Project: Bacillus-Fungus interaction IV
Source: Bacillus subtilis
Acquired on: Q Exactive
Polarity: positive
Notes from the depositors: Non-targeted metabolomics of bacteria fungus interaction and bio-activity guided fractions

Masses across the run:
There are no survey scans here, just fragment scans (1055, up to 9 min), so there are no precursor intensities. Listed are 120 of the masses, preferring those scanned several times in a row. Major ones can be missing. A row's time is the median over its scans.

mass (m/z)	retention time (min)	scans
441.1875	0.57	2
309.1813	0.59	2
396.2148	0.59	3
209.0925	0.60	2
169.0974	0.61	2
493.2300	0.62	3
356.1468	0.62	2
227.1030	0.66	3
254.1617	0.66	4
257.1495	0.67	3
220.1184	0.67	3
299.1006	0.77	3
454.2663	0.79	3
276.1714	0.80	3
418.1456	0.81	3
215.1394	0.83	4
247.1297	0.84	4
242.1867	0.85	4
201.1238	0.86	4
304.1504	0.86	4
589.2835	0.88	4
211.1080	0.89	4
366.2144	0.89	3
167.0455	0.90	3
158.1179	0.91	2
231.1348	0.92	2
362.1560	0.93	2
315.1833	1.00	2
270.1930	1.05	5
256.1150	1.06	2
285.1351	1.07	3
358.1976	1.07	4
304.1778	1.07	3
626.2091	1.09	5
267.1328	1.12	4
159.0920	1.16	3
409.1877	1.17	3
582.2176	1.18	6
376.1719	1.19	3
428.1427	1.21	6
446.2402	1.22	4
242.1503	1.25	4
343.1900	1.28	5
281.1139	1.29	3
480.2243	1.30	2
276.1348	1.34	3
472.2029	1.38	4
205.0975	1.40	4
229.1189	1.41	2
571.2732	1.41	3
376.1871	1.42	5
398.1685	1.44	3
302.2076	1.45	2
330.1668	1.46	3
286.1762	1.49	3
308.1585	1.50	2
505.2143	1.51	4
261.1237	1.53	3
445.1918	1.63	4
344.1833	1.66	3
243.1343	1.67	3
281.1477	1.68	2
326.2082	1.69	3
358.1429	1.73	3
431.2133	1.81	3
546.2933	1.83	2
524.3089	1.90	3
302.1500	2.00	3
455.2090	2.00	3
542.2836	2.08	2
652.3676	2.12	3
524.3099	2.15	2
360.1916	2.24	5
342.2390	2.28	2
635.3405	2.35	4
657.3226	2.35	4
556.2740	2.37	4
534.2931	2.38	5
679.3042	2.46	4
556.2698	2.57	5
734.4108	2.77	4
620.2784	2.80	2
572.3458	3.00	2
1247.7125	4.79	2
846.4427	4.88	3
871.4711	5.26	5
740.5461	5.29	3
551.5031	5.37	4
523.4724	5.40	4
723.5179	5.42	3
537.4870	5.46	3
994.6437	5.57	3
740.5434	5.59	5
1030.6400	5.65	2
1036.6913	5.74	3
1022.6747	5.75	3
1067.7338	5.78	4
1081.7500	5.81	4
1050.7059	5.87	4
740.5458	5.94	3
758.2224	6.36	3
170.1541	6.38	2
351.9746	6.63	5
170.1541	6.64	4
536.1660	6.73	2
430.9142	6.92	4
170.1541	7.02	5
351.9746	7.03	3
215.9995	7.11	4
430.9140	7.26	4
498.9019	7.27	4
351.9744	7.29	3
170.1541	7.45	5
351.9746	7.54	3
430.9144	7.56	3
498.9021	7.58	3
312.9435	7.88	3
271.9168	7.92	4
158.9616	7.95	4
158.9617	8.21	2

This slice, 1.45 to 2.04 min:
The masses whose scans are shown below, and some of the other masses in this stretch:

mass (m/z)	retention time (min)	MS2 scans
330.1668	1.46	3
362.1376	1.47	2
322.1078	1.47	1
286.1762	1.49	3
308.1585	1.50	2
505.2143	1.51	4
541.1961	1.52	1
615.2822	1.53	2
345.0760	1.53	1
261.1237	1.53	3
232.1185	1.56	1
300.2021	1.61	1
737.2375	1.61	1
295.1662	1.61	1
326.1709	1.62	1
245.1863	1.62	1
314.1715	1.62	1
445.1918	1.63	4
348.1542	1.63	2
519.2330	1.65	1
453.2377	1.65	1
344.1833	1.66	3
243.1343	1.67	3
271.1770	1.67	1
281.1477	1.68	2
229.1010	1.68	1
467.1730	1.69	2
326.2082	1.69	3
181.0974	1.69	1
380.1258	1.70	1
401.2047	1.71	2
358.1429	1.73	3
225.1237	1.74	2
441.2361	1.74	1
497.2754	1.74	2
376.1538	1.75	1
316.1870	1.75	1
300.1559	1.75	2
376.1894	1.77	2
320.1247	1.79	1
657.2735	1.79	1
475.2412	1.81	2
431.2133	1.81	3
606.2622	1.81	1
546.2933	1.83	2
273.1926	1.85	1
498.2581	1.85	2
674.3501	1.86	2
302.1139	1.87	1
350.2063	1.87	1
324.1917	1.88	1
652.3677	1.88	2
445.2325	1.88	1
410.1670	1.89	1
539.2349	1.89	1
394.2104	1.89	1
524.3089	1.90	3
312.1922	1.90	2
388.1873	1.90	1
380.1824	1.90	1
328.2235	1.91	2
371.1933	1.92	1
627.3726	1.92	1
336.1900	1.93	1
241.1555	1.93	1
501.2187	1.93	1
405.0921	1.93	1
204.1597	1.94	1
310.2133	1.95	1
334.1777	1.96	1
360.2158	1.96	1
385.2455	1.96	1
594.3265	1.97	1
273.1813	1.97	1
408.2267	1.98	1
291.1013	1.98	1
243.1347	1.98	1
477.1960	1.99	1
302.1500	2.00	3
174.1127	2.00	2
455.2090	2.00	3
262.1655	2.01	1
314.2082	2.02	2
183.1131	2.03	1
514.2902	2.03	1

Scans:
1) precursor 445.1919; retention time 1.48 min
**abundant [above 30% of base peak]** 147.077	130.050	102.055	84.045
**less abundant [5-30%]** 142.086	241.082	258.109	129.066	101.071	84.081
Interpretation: Likely magnesium adduct ion: MgC16H36NO9Cl+. Estimated probability 0.55.

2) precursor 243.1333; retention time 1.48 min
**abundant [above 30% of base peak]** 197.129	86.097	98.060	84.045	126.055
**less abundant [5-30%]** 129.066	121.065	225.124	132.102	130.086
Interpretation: Ion C11H19N2O4+, likely [M+H]+ of C11H18N2O4; structure open. Estimated probability 0.80. Class: Carboxylic acids and derivatives.
Candidates for C11H18N2O4 [M+H]+, with the chance of each: 3-(5-butan-2-yl-3,6-dioxopiperazin-2-yl)propanoic acid, CCC(C)C1NC(=O)C(CCC(=O)O)NC1=O, p=0.07; PyroglutamylIsoleucine, CCC(C)C(NC(=O)C1CCC(=O)N1)C(=O)O, p=0.06; Pyroglutamylleucine, CC(C)CC(NC(=O)C1CCC(=O)N1)C(=O)O, p=0.05; none of these, p=0.82
Peak assignments: 225.124 C11H17N2O3+; 197.129 C10H17N2O2+; 132.102 C6H14NO2+; 130.086 C6H12NO2+; 129.066 C5H9N2O2+; 126.055 C6H8NO2+; 121.065 C8H9O+; 98.060 C5H8NO+; 86.097 C5H12N+; 84.045 C4H6NO+

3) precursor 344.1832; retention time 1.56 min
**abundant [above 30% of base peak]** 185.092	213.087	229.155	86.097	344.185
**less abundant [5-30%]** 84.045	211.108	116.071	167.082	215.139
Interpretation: Tentatively Asp-Pro-Ile, CCC(C)C(NC(=O)C1CCCN1C(=O)C(N)CC(=O)O)C(=O)O or a related isomer (C15H25N3O6, [M+H]+). Estimated probability 0.52.
Candidates for C15H25N3O6 [M+H]+, with the chance of each: Asp-Pro-Ile, CCC(C)C(NC(=O)C1CCCN1C(=O)C(N)CC(=O)O)C(=O)O, p=0.34; Asp-Pro-Leu, CC(C)CC(NC(=O)C1CCCN1C(=O)C(N)CC(=O)O)C(=O)O, p=0.16; none of these, p=0.50
Peak assignments: 344.185 C15H26N3O6+ precursor; 229.155 C11H21N2O3+; 215.139 C10H19N2O3+; 213.087 C9H13N2O4+; 211.108 C10H15N2O3+; 185.092 C8H13N2O3+; 167.082 C8H11N2O2+; 116.071 C5H10NO2+; 86.097 C5H12N+; 84.045 C4H6NO+

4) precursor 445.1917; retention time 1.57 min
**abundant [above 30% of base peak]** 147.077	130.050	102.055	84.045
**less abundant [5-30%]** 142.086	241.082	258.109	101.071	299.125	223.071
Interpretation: Likely magnesium adduct ion: MgC16H36NO9Cl+. Estimated probability 0.55.

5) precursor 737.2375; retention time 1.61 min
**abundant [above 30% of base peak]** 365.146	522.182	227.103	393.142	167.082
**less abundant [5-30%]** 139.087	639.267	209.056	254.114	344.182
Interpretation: By mass alone: 167.082 C8H11N2O2+, 139.087 C7H11N2O+. Ranked ion formulas (unconfirmed): C37H41N2O12S+ 0.11. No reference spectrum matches.

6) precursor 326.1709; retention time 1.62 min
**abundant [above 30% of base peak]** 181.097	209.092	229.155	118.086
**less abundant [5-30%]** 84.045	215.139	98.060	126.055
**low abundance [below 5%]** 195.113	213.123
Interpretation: Ion formula C15H24N3O5+; adduct and structure open. Estimated probability 1.00.
Peak assignments: 229.155 C11H21N2O3+; 215.139 C10H19N2O3+; 209.092 C10H13N2O3+; 181.097 C9H13N2O2+; 126.055 C6H8NO2+; 118.086 C5H12NO2+; 98.060 C5H8NO+; 84.045 C4H6NO+

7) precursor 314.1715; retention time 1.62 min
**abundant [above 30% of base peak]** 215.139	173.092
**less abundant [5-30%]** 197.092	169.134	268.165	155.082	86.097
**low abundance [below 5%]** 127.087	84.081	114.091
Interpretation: Ion C14H24N3O5+, likely [M+H]+ of C14H23N3O5; structure open. Estimated probability 0.93.
Candidates for C14H23N3O5 [M+H]+, with the chance of each: CC(=O)NCC(=O)N1CCCC1C(=O)NC(C(=O)O)C(C)C (in silico), p=0.15; none of these, p=0.85
Peak assignments: 268.165 C13H22N3O3+; 215.139 C10H19N2O3+; 197.092 C9H13N2O3+; 173.092 C7H13N2O3+; 169.134 C9H17N2O+; 155.082 C7H11N2O2+; 127.087 C6H11N2O+; 114.091 C6H12NO+; 86.097 C5H12N+; 84.081 C5H10N+

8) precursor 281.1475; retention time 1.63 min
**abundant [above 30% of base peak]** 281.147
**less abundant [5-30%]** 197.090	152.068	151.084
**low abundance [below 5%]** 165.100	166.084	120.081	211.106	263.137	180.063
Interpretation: Ion formula C12H22N2NaO4+; adduct and structure open. Estimated probability 1.00. Class: Carboxylic acids and derivatives.
Peak assignments: 281.147 C12H22N2NaO4+ precursor; 263.137 C12H20N2NaO3+; 211.106 C8H16N2NaO3+; 197.090 C7H14N2NaO3+; 180.063 C7H11NNaO3+; 166.084 C7H13NNaO2+; 165.100 C7H14N2NaO+; 152.068 C6H11NNaO2+; 151.084 C6H12N2NaO+; 120.081 C8H10N+

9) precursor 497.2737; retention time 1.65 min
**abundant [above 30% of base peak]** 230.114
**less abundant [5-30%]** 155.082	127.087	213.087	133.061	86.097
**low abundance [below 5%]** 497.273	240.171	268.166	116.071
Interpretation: Tentatively CCC(C)C(NC(=O)C1CCCN1C(=O)CN)C(=O)N1CCCC1C(=O)NC(CC(N)=O)C(=O)O or a related isomer (C22H36N6O7, [M+H]+). Estimated probability 0.52. Class: Polypeptides.
Peak assignments: 497.273 C22H37N6O7+ precursor; 230.114 C9H16N3O4+; 213.087 C9H13N2O4+; 155.082 C7H11N2O2+; 133.061 C4H9N2O3+; 127.087 C6H11N2O+; 86.097 C5H12N+

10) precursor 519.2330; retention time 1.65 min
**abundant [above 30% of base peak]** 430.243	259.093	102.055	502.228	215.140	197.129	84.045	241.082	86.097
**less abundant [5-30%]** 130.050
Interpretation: Ion C21H35N4O11+, likely [M+H]+ of C21H34N4O11; structure open. Estimated probability 0.99. Class: Polypeptides.
Peak assignments: 502.228 C21H34N4O10+•; 430.243 C19H34N4O7+•; 259.093 C10H15N2O6+; 241.082 C10H13N2O5+; 215.140 C10H19N2O3+; 197.129 C10H17N2O2+; 130.050 C5H8NO3+; 102.055 C4H8NO2+; 86.097 C5H12N+; 84.045 C4H6NO+

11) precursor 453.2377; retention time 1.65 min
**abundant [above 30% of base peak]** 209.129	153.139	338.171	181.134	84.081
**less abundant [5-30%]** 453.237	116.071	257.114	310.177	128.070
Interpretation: Ion C21H33N4O7+, likely [M+H]+ of C21H32N4O7; structure open. Estimated probability 0.92. Class: Polypeptides.
Peak assignments: 453.237 C21H33N4O7+ precursor; 338.171 C16H24N3O5+; 310.177 C15H24N3O4+; 257.114 C11H17N2O5+; 209.129 C11H17N2O2+; 181.134 C10H17N2O+; 153.139 C9H17N2+; 128.070 C6H10NO2+; 116.071 C5H10NO2+; 84.081 C5H10N+

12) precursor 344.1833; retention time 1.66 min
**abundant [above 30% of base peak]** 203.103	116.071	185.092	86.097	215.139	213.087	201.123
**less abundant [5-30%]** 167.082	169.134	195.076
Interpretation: Tentative composition C15H26N3O6+. Estimated probability 0.53.
Candidates for C15H25N3O6 [M+H]+, with the chance of each: Asp-Ile-Pro, CCC(C)C(NC(=O)C(N)CC(=O)O)C(=O)N1CCCC1C(=O)O, p=0.08; Asp-Leu-Pro, CC(C)CC(NC(=O)C(N)CC(=O)O)C(=O)N1CCCC1C(=O)O, p=0.07; Leu-Asp-Pro, CC(C)CC(N)C(=O)NC(CC(=O)O)C(=O)N1CCCC1C(=O)O, p=0.06; CCC(C)C(NC=O)C(=O)NC(CO)C(=O)N1CCCC1C(=O)O (in silico), p=0.04; none of these, p=0.75
Peak assignments: 215.139 C10H19N2O3+; 213.087 C9H13N2O4+; 203.103 C8H15N2O4+; 201.123 C9H17N2O3+; 195.076 C9H11N2O3+; 185.092 C8H13N2O3+; 169.134 C9H17N2O+; 167.082 C8H11N2O2+; 116.071 C5H10NO2+; 86.097 C5H12N+

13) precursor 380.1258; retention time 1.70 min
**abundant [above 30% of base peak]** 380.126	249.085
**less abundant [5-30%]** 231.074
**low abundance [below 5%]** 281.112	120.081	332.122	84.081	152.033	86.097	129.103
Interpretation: Ion C15H23N3NaO5S+, likely [M+Na]+ of C15H23N3O5S; structure open. Estimated probability 0.96.
Candidates for C15H23N3O5S [M+Na]+, with the chance of each: CSCCC(NC(=O)C1CCCN1C(=O)C1CCC(=O)N1)C(=O)O (in silico), p=0.16; Mullinamide B, CSCCC1NC(=O)C2CCCN2C(=O)C(CCC(=O)O)NC1=O, p=0.06; none of these, p=0.78
Peak assignments: 380.126 C15H23N3NaO5S+ precursor; 332.122 C14H19N3NaO5+; 281.112 C11H18N2NaO5+; 249.085 C10H14N2NaO4+; 231.074 C10H12N2NaO3+; 152.033 C5H7NNaO3+; 120.081 C8H10N+; 84.081 C5H10N+

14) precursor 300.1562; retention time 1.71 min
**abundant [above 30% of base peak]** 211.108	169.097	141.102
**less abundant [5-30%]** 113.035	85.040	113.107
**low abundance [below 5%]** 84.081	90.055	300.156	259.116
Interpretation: Ion C13H22N3O5+, likely [M+H]+ of C13H21N3O5; structure open. Estimated probability 0.86. Class: Carboxylic acids and derivatives.
Peak assignments: 300.156 C13H22N3O5+ precursor; 211.108 C10H15N2O3+; 169.097 C8H13N2O2+; 141.102 C7H13N2O+; 113.107 C6H13N2+; 113.035 C4H5N2O2+; 90.055 C3H8NO2+; 85.040 C3H5N2O+; 84.081 C5H10N+

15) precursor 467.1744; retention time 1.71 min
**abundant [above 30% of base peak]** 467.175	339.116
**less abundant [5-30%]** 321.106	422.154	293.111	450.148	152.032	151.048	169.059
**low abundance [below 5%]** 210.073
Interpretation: Neutral losses: NH3 to 450.148, CH3NO to 422.154. Ranked ion formulas (unconfirmed): C18H28N4NaO9+ 0.30. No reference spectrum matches.

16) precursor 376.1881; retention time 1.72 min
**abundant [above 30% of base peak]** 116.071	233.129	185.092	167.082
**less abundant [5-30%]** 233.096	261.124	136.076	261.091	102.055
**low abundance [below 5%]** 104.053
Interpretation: Tentatively Pro-Tyr-Pro, O=C(NC(Cc1ccc(O)cc1)C(=O)N1CCCC1C(=O)O)C1CCCN1 or a related isomer (C19H25N3O5, [M+H]+). A better scan would help confirm this. Estimated probability 0.59.
Peak assignments: 261.124 C14H17N2O3+; 261.091 C18H13O2+; 233.129 C13H17N2O2+; 233.096 C17H13O+; 185.092 C8H13N2O3+; 167.082 C8H11N2O2+; 136.076 C8H10NO+; 116.071 C5H10NO2+; 102.055 C4H8NO2+

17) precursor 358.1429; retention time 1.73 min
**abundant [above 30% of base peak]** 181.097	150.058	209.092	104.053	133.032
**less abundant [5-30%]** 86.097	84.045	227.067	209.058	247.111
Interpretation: Elutes with scan 13, and together they fit one molecule, C15H23N3O5S, as [M+Na]+ there and [M+H]+ here. So this ion is probably C15H24N3O5S+.
Peak assignments: 247.111 C10H19N2O3S+; 227.067 C9H11N2O5+; 209.092 C10H13N2O3+; 209.058 C12H7N3O+•; 181.097 C9H13N2O2+; 150.058 C5H12NO2S+; 133.032 C5H9O2S+; 104.053 C4H10NS+; 86.097 C5H12N+; 84.045 C4H6NO+

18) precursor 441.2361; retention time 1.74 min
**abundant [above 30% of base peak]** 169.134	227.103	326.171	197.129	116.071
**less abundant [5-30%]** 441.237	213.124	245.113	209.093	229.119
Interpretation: Ion C20H33N4O7+, likely [M+H]+ of C20H32N4O7; structure open. Estimated probability 1.00. Class: Polypeptides.
Candidates for C20H32N4O7 [M+H]+, with the chance of each: CC(C)C(NC(=O)C1CCCN1)C(=O)NC(CCC(=O)O)C(=O)N1CCCC1C(=O)O (in silico), p=0.22; none of these, p=0.78
Peak assignments: 441.237 C20H33N4O7+ precursor; 326.171 C15H24N3O5+; 245.113 C10H17N2O5+; 229.119 C10H17N2O4+; 227.103 C10H15N2O4+; 213.124 C10H17N2O3+; 209.093 C10H13N2O3+; 197.129 C10H17N2O2+; 169.134 C9H17N2O+; 116.071 C5H10NO2+

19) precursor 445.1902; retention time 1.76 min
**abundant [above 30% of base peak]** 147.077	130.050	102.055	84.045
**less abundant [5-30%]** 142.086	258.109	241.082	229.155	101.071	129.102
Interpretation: Likely magnesium adduct ion: MgC16H36NO9Cl+. Estimated probability 0.55.

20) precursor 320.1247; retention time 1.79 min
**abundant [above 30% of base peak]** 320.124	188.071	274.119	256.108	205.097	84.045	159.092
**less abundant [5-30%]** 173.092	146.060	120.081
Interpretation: Tentatively NC(CC(=O)NC(Cc1c[nH]c2ccccc12)C(=O)O)C(=O)O or a related isomer (C15H17N3O5, [M+H]+). Estimated probability 0.52. Class: Carboxylic acids and derivatives.
Candidates for C15H17N3O5 [M+H]+, with the chance of each: NC(CC(=O)NC(Cc1c[nH]c2ccccc12)C(=O)O)C(=O)O, p=0.40; aspartyltryptophan, NC(CC(=O)O)C(=O)NC(Cc1c[nH]c2ccccc12)C(=O)O, p=0.21; none of these, p=0.39
Peak assignments: 320.124 C15H18N3O5+ precursor; 274.119 C14H16N3O3+; 256.108 C14H14N3O2+; 205.097 C11H13N2O2+; 188.071 C11H10NO2+; 173.092 C7H13N2O3+; 159.092 C10H11N2+; 146.060 C9H8NO+; 120.081 C8H10N+; 84.045 C4H6NO+

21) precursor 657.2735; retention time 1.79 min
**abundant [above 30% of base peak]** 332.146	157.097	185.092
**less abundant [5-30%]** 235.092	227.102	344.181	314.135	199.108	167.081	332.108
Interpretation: Ion C27H41N6O13+, likely [M+H]+ of C27H40N6O13; structure open. A better scan would help confirm this. Estimated probability 0.89.
Candidates for C27H40N6O13 [M+H]+, with the chance of each: CC(C)C(NC(=O)C(CC(=O)O)NC(=O)C1CCC(=O)N1)C(=O)N1CCCC1C(=O)NC(CO)C(=O)NC(CCC(=O)O)C(=O)O (in silico), p=0.18; none of these, p=0.82
Peak assignments: 344.181 C15H26N3O6+; 332.146 C13H22N3O7+; 314.135 C13H20N3O6+; 235.092 C8H15N2O6+; 227.102 C10H15N2O4+; 199.108 C9H15N2O3+; 185.092 C8H13N2O3+; 167.081 C8H11N2O2+; 157.097 C7H13N2O2+

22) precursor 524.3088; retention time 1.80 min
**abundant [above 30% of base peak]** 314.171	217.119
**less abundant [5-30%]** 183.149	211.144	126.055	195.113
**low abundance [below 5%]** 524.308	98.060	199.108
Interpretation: Ion C25H42N5O7+, likely [M+H]+ of C25H41N5O7; structure open. Estimated probability 1.00. Class: Polypeptides.
Candidates for C25H41N5O7 [M+H]+, with the chance of each: CCC(C)C(NC(=O)C1CCCN1)C(=O)N1CCCC1C(=O)N1CCCC1C(=O)NC(C(=O)O)C(C)O (in silico), p=0.16; CC(C)CC(NC(=O)C1CCCN1)C(=O)N1CCCC1C(=O)N1CCCC1C(=O)NC(C(=O)O)C(C)O (in silico), p=0.08; none of these, p=0.76
Peak assignments: 524.308 C25H42N5O7+ precursor; 314.171 C14H24N3O5+; 217.119 C9H17N2O4+; 211.144 C11H19N2O2+; 195.113 C10H15N2O2+; 183.149 C10H19N2O+; 126.055 C6H8NO2+

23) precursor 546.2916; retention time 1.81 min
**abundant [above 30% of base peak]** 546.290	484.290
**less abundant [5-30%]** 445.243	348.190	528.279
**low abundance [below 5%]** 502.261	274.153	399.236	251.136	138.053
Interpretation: Ion C25H41N5NaO7+, likely [M+Na]+ of C25H41N5O7; structure open. Estimated probability 1.00. Class: Polypeptides.
Peak assignments: 546.290 C25H41N5NaO7+ precursor; 528.279 C25H39N5NaO6+; 484.290 C24H39N5NaO4+; 445.243 C21H34N4NaO5+; 274.153 C13H21N3NaO2+; 138.053 C5H9NNaO2+

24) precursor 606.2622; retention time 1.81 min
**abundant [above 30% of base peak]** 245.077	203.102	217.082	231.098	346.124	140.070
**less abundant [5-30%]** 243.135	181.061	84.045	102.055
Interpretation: Ion C24H40N5O13+, likely [M+H]+ of C24H39N5O13; structure open. Estimated probability 0.94.
Peak assignments: 346.124 C13H20N3O8+; 245.077 C9H13N2O6+; 243.135 C11H19N2O4+; 231.098 C9H15N2O5+; 217.082 C8H13N2O5+; 203.102 C8H15N2O4+; 181.061 C8H9N2O3+; 140.070 C7H10NO2+; 102.055 C4H8NO2+; 84.045 C4H6NO+

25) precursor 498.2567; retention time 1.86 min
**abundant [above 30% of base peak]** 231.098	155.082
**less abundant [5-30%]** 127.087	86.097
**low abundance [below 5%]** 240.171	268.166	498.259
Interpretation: Ion formula C22H36N5O8+; adduct and structure open. Estimated probability 0.97. Class: Polypeptides.
Peak assignments: 498.259 C22H36N5O8+ precursor; 268.166 C13H22N3O3+; 240.171 C12H22N3O2+; 231.098 C9H15N2O5+; 155.082 C7H11N2O2+; 127.087 C6H11N2O+; 86.097 C5H12N+

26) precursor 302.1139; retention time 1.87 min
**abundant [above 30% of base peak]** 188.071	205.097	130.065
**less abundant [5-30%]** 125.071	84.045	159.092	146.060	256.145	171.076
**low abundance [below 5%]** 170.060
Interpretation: Appears at about the same time as scan 20, and the two masses fit one molecule, C15H17N3O5, as [M+H]+ there and [M+H-H2O]+ here. That would make the ion C15H16N3O4+.
Candidates for C15H15N3O4 [M+H]+, with the chance of each: NC(=O)C=CC(=O)NC(Cc1c[nH]c2ccccc12)C(=O)O (in silico), p=0.15; O=C1CC(C(=O)NC(Cc2c[nH]c3ccccc23)C(=O)O)N1 (in silico), p=0.03; none of these, p=0.82
Peak assignments: 205.097 C11H13N2O2+; 188.071 C11H10NO2+; 171.076 C7H11N2O3+; 170.060 C11H8NO+; 159.092 C10H11N2+; 146.060 C9H8NO+; 130.065 C9H8N+; 125.071 C6H9N2O+; 84.045 C4H6NO+

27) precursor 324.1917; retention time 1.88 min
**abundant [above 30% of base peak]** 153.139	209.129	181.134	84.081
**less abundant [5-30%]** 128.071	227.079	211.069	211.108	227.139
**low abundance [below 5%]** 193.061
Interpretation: Ion C16H26N3O4+, likely [M+H]+ of C16H25N3O4; structure open. Estimated probability 0.95. Class: Carboxylic acids and derivatives.
Peak assignments: 227.139 C11H19N2O3+; 211.108 C10H15N2O3+; 209.129 C11H17N2O2+; 193.061 C9H9N2O3+; 181.134 C10H17N2O+; 153.139 C9H17N2+; 128.071 C6H10NO2+; 84.081 C5H10N+

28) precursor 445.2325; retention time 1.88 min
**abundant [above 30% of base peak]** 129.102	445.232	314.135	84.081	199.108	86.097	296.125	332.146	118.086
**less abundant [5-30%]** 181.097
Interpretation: By mass alone: 118.086 C5H12NO2+, 86.097 C5H12N+, 84.081 C5H10N+. No formula scored well. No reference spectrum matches.

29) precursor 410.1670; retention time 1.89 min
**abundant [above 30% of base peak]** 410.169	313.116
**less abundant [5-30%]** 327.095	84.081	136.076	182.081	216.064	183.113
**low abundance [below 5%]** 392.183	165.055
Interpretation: By mass alone: 136.076 C8H10NO+, 84.081 C5H10N+. No formula scored well. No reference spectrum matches.

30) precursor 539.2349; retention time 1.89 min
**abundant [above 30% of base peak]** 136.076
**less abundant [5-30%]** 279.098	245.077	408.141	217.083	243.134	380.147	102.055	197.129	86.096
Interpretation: Ion C24H35N4O10+, likely [M+H]+ of C24H34N4O10; structure open. Estimated probability 0.99. Class: Polypeptides.
Peak assignments: 408.141 C18H22N3O8+; 279.098 C13H15N2O5+; 245.077 C9H13N2O6+; 243.134 C11H19N2O4+; 217.083 C8H13N2O5+; 197.129 C10H17N2O2+; 136.076 C8H10NO+; 102.055 C4H8NO2+; 86.096 C5H12N+

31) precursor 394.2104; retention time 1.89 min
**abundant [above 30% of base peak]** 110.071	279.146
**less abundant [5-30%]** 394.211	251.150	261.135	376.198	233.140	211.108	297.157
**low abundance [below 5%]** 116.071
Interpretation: Ion C18H28N5O5+, likely [M+H]+ of C18H27N5O5; structure open. Estimated probability 0.99.
Candidates for C18H27N5O5 [M+H]+, with the chance of each: CC(C)CC(NC=O)C(=O)NC(Cc1cnc[nH]1)C(=O)N1CCCC1C(=O)O (in silico), p=0.09; CCC(C)C(NC=O)C(=O)NC(Cc1cnc[nH]1)C(=O)N1CCCC1C(=O)O (in silico), p=0.07; none of these, p=0.84
Peak assignments: 394.211 C18H28N5O5+ precursor; 376.198 C18H26N5O4+; 297.157 C13H21N4O4+; 279.146 C13H19N4O3+; 261.135 C13H17N4O2+; 251.150 C12H19N4O2+; 233.140 C12H17N4O+; 211.108 C10H15N2O3+; 116.071 C5H10NO2+; 110.071 C5H8N3+

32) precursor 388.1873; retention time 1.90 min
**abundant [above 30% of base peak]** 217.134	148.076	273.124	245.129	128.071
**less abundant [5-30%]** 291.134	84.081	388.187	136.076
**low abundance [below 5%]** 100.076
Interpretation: Tentative composition C20H26N3O5+. Estimated probability 0.79. Class: Carboxylic acids and derivatives.
Peak assignments: 388.187 C20H26N3O5+ precursor; 291.134 C15H19N2O4+; 273.124 C15H17N2O3+; 245.129 C14H17N2O2+; 217.134 C13H17N2O+; 148.076 C9H10NO+; 136.076 C8H10NO+; 128.071 C6H10NO2+; 100.076 C5H10NO+; 84.081 C5H10N+

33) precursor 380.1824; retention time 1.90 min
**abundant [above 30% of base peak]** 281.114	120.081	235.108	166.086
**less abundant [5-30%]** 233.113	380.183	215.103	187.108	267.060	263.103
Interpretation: Ion C18H26N3O6+, likely [M+H]+ of C18H25N3O6; structure open. Estimated probability 0.99.
Candidates for C18H25N3O6 [M+H]+, with the chance of each: Phe-Asp-Val, CC(C)C(NC(=O)C(CC(=O)O)NC(=O)C(N)Cc1ccccc1)C(=O)O, p=0.16; Val-Asp-Phe, CC(C)C(N)C(=O)NC(CC(=O)O)C(=O)NC(Cc1ccccc1)C(=O)O, p=0.08; none of these, p=0.76
Peak assignments: 380.183 C18H26N3O6+ precursor; 281.114 C13H17N2O5+; 263.103 C13H15N2O4+; 235.108 C12H15N2O3+; 233.113 C9H17N2O5+; 215.103 C9H15N2O4+; 187.108 C8H15N2O3+; 166.086 C9H12NO2+; 120.081 C8H10N+

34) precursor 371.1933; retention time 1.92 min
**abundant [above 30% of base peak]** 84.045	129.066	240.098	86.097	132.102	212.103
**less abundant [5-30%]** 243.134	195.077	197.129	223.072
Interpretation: Ion C16H27N4O6+, likely [M+H]+ of C16H26N4O6; structure open. Estimated probability 0.82.
Candidates for C16H26N4O6 [M+H]+, with the chance of each: CC(C)CC(NC(=O)C(CCC(N)=O)NC(=O)C1CCC(=O)N1)C(=O)O (in silico), p=0.09; CCC(C)C(NC(=O)C(CCC(N)=O)NC(=O)C1CCC(=O)N1)C(=O)O (in silico), p=0.03; none of these, p=0.88
Peak assignments: 243.134 C11H19N2O4+; 240.098 C10H14N3O4+; 223.072 C10H11N2O4+; 212.103 C9H14N3O3+; 197.129 C10H17N2O2+; 195.077 C9H11N2O3+; 132.102 C6H14NO2+; 129.066 C5H9N2O2+; 86.097 C5H12N+; 84.045 C4H6NO+

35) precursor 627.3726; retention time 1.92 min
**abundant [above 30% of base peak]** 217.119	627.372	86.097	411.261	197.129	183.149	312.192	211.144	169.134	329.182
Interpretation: Tentatively CCC(C)C(NC(=O)C1CCCN1C(=O)C(N)C(C)C)C(=O)NC(C(=O)N1CCCC1C(=O)NC(C(=O)O)C(C)O)C(C)O or a related isomer (C29H50N6O9, [M+H]+). Estimated probability 0.52. Class: Polypeptides.
Candidates for C29H50N6O9 [M+H]+, with the chance of each: CCC(C)C(NC(=O)C1CCCN1C(=O)C(N)C(C)C)C(=O)NC(C(=O)N1CCCC1C(=O)NC(C(=O)O)C(C)O)C(C)O, p=0.26; CC(C)CC(NC(=O)C1CCCN1C(=O)C(N)C(C)C)C(=O)NC(C(=O)N1CCCC1C(=O)NC(C(=O)O)C(C)O)C(C)O (in silico), p=0.06; none of these, p=0.68
Peak assignments: 627.372 C29H51N6O9+ precursor; 312.192 C15H26N3O4+; 217.119 C9H17N2O4+; 211.144 C11H19N2O2+; 197.129 C10H17N2O2+; 183.149 C10H19N2O+; 169.134 C9H17N2O+; 86.097 C5H12N+

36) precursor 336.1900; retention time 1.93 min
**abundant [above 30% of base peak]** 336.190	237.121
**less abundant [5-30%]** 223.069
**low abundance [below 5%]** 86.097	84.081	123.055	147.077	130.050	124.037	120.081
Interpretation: Tentative composition C15H27N3NaO4+. Estimated probability 0.74.
Peak assignments: 336.190 C15H27N3NaO4+ precursor; 237.121 C10H18N2NaO3+; 223.069 C8H12N2NaO4+; 147.077 C5H11N2O3+; 123.055 C6H7N2O+; 86.097 C5H12N+; 84.081 C5H10N+

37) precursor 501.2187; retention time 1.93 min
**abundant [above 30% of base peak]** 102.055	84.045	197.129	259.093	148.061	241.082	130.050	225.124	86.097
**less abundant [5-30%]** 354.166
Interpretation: Ion C21H33N4O10+, likely [M+H]+ of C21H32N4O10; structure open. Estimated probability 0.88.
Candidates for C21H32N4O10 [M+H]+, with the chance of each: CC(C)CC(NC(=O)C1CCC(=O)N1)C(=O)NC(CCC(=O)O)C(=O)NC(CCC(=O)O)C(=O)O (in silico), p=0.13; CCC(C)C(NC(=O)C1CCC(=O)N1)C(=O)NC(CCC(=O)O)C(=O)NC(CCC(=O)O)C(=O)O (in silico), p=0.05; none of these, p=0.82
Peak assignments: 354.166 C16H24N3O6+; 259.093 C10H15N2O6+; 241.082 C10H13N2O5+; 225.124 C11H17N2O3+; 197.129 C10H17N2O2+; 148.061 C5H10NO4+; 130.050 C5H8NO3+; 102.055 C4H8NO2+; 86.097 C5H12N+; 84.045 C4H6NO+

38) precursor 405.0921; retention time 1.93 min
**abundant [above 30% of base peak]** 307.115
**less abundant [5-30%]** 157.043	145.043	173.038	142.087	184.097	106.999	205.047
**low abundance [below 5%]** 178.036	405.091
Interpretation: [M+H]+ of C12H25N2O7PS2, probably CSSCCNC(=O)CCNC(=O)C(O)C(C)(C)COP(=O)(O)O. Estimated probability 0.74.
Candidates for C12H25N2O7PS2 [M+H]+, with the chance of each: CSSCCNC(=O)CCNC(=O)C(O)C(C)(C)COP(=O)(O)O, p=0.74; none of these, p=0.26
Peak assignments: 405.091 C12H26N2O7PS2+ precursor; 307.115 C12H23N2O3S2+; 184.097 C9H14NO3+; 173.038 C6H9N2O2S+; 157.043 C6H9N2OS+; 145.043 C5H9N2OS+; 142.087 C7H12NO2+

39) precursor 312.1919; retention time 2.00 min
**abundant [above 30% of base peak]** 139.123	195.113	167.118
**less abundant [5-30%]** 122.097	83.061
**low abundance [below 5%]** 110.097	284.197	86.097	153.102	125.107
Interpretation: Tentative composition C15H26N3O4+. Another ion of the same compound would help confirm this. Estimated probability 0.64.
Peak assignments: 195.113 C10H15N2O2+; 167.118 C9H15N2O+; 139.123 C8H15N2+; 122.097 C8H12N+; 83.061 C4H7N2+

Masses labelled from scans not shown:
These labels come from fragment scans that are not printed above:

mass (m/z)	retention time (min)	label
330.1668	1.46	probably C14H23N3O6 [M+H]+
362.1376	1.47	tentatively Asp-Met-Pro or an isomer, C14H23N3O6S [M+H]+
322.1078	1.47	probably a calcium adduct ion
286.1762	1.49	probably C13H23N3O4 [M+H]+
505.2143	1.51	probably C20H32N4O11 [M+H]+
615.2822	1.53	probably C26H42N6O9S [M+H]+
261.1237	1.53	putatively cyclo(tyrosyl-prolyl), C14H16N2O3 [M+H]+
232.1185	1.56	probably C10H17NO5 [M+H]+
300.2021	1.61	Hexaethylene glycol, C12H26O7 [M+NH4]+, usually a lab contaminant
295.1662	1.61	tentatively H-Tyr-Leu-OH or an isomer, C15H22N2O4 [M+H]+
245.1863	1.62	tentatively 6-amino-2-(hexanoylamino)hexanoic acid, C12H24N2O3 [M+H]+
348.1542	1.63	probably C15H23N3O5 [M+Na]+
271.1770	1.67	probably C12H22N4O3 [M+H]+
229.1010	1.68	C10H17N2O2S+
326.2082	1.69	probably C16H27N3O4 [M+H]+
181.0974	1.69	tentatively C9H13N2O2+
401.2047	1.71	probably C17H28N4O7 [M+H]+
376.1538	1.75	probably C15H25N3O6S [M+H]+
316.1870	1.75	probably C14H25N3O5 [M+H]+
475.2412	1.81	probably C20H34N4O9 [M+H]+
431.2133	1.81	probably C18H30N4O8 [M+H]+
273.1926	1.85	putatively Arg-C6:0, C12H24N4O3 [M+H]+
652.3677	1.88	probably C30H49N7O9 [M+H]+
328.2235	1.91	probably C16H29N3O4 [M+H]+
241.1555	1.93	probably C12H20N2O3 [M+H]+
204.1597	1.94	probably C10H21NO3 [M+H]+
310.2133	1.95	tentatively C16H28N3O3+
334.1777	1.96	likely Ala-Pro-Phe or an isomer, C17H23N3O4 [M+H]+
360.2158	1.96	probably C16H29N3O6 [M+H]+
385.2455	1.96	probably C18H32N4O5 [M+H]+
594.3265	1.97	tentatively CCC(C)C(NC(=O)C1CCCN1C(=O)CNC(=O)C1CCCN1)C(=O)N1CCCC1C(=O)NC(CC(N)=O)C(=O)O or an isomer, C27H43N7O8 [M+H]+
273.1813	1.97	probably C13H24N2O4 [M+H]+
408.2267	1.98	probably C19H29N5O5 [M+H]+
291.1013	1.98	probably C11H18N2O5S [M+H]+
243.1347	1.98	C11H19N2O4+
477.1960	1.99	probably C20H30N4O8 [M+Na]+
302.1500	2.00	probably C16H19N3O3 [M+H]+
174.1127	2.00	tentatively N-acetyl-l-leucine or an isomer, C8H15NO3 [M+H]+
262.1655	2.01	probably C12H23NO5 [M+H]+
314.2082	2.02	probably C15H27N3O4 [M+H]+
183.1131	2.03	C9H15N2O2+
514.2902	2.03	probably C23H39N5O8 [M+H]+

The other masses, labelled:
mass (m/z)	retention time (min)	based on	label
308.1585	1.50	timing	probably [M+Na]+ of the molecule that gives 286.1762 (C13H23N3O4)
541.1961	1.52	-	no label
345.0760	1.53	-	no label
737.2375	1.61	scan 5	no label
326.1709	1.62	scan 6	C15H24N3O5+
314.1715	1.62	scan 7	probably C14H23N3O5 [M+H]+
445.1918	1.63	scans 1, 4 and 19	probably a magnesium adduct ion
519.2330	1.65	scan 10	probably C21H34N4O11 [M+H]+
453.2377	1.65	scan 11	probably C21H32N4O7 [M+H]+
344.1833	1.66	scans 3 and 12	tentatively Asp-Pro-Ile or an isomer, C15H25N3O6 [M+H]+
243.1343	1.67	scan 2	probably C11H18N2O4 [M+H]+
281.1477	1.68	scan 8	C12H22N2NaO4+
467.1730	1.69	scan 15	no label
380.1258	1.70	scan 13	probably C15H23N3O5S [M+Na]+
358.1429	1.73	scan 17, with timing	probably [M+H]+ of the molecule that gives 380.1258 (C15H23N3O5S)
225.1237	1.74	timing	probably [M+H-H2O]+ of the molecule that gives 243.1343 (C11H18N2O4)
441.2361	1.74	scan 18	probably C20H32N4O7 [M+H]+
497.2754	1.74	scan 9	tentatively CCC(C)C(NC(=O)C1CCCN1C(=O)CN)C(=O)N1CCCC1C(=O)NC(CC(N)=O)C(=O)O or an isomer, C22H36N6O7 [M+H]+
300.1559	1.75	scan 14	probably C13H21N3O5 [M+H]+
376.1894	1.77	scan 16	tentatively Pro-Tyr-Pro or an isomer, C19H25N3O5 [M+H]+
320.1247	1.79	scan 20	tentatively NC(CC(=O)NC(Cc1c[nH]c2ccccc12)C(=O)O)C(=O)O or an isomer, C15H17N3O5 [M+H]+
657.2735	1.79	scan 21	probably C27H40N6O13 [M+H]+
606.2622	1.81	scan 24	probably C24H39N5O13 [M+H]+
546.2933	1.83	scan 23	probably C25H41N5O7 [M+Na]+
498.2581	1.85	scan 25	C22H36N5O8+
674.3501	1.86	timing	probably [M+Na]+ of the molecule that gives 652.3677 (C30H49N7O9)
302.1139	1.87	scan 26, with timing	probably [M+H-H2O]+ of the molecule that gives 320.1247 (tentatively NC(CC(=O)NC(Cc1c[nH]c2ccccc12)C(=O)O)C(=O)O or an isomer)
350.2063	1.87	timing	probably [M+Na]+ of the molecule that gives 328.2235 (C16H29N3O4)
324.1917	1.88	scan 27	probably C16H25N3O4 [M+H]+
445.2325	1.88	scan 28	no label
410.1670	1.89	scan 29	no label
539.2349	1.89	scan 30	probably C24H34N4O10 [M+H]+
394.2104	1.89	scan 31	probably C18H27N5O5 [M+H]+
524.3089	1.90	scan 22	probably C25H41N5O7 [M+H]+
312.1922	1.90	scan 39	tentatively C15H26N3O4+
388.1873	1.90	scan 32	tentatively C20H26N3O5+
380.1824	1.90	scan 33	probably C18H25N3O6 [M+H]+
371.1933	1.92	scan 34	probably C16H26N4O6 [M+H]+
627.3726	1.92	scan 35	tentatively CCC(C)C(NC(=O)C1CCCN1C(=O)C(N)C(C)C)C(=O)NC(C(=O)N1CCCC1C(=O)NC(C(=O)O)C(C)O)C(C)O or an isomer, C29H50N6O9 [M+H]+
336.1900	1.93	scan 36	tentatively C15H27N3NaO4+
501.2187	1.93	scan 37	probably C21H32N4O10 [M+H]+
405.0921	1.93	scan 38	likely CSSCCNC(=O)CCNC(=O)C(O)C(C)(C)COP(=O)(O)O, C12H25N2O7PS2 [M+H]+
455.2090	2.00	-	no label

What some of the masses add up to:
- At 1.49 min, 2 masses probably come from one molecule, C13H23N3O4: 286.1762 [M+H]+ and 308.1585 [M+Na]+.
- At 1.67 min, 2 masses probably come from one molecule, C11H18N2O4: 243.1343 [M+H]+ and 225.1237 [M+H-H2O]+.
- At 1.70 min, 2 masses probably come from one molecule, C15H23N3O5S: 380.1258 [M+Na]+ and 358.1429 [M+H]+.
- At 1.79 min, 2 masses probably come from one molecule, tentatively NC(CC(=O)NC(Cc1c[nH]c2ccccc12)C(=O)O)C(=O)O or an isomer (C15H17N3O5): 320.1247 [M+H]+ and 302.1139 [M+H-H2O]+.
- At 1.88 min, 2 masses probably come from one molecule, C30H49N7O9: 652.3677 [M+H]+ and 674.3501 [M+Na]+.
- At 1.91 min, 2 masses probably come from one molecule, C16H29N3O4: 328.2235 [M+H]+ and 350.2063 [M+Na]+.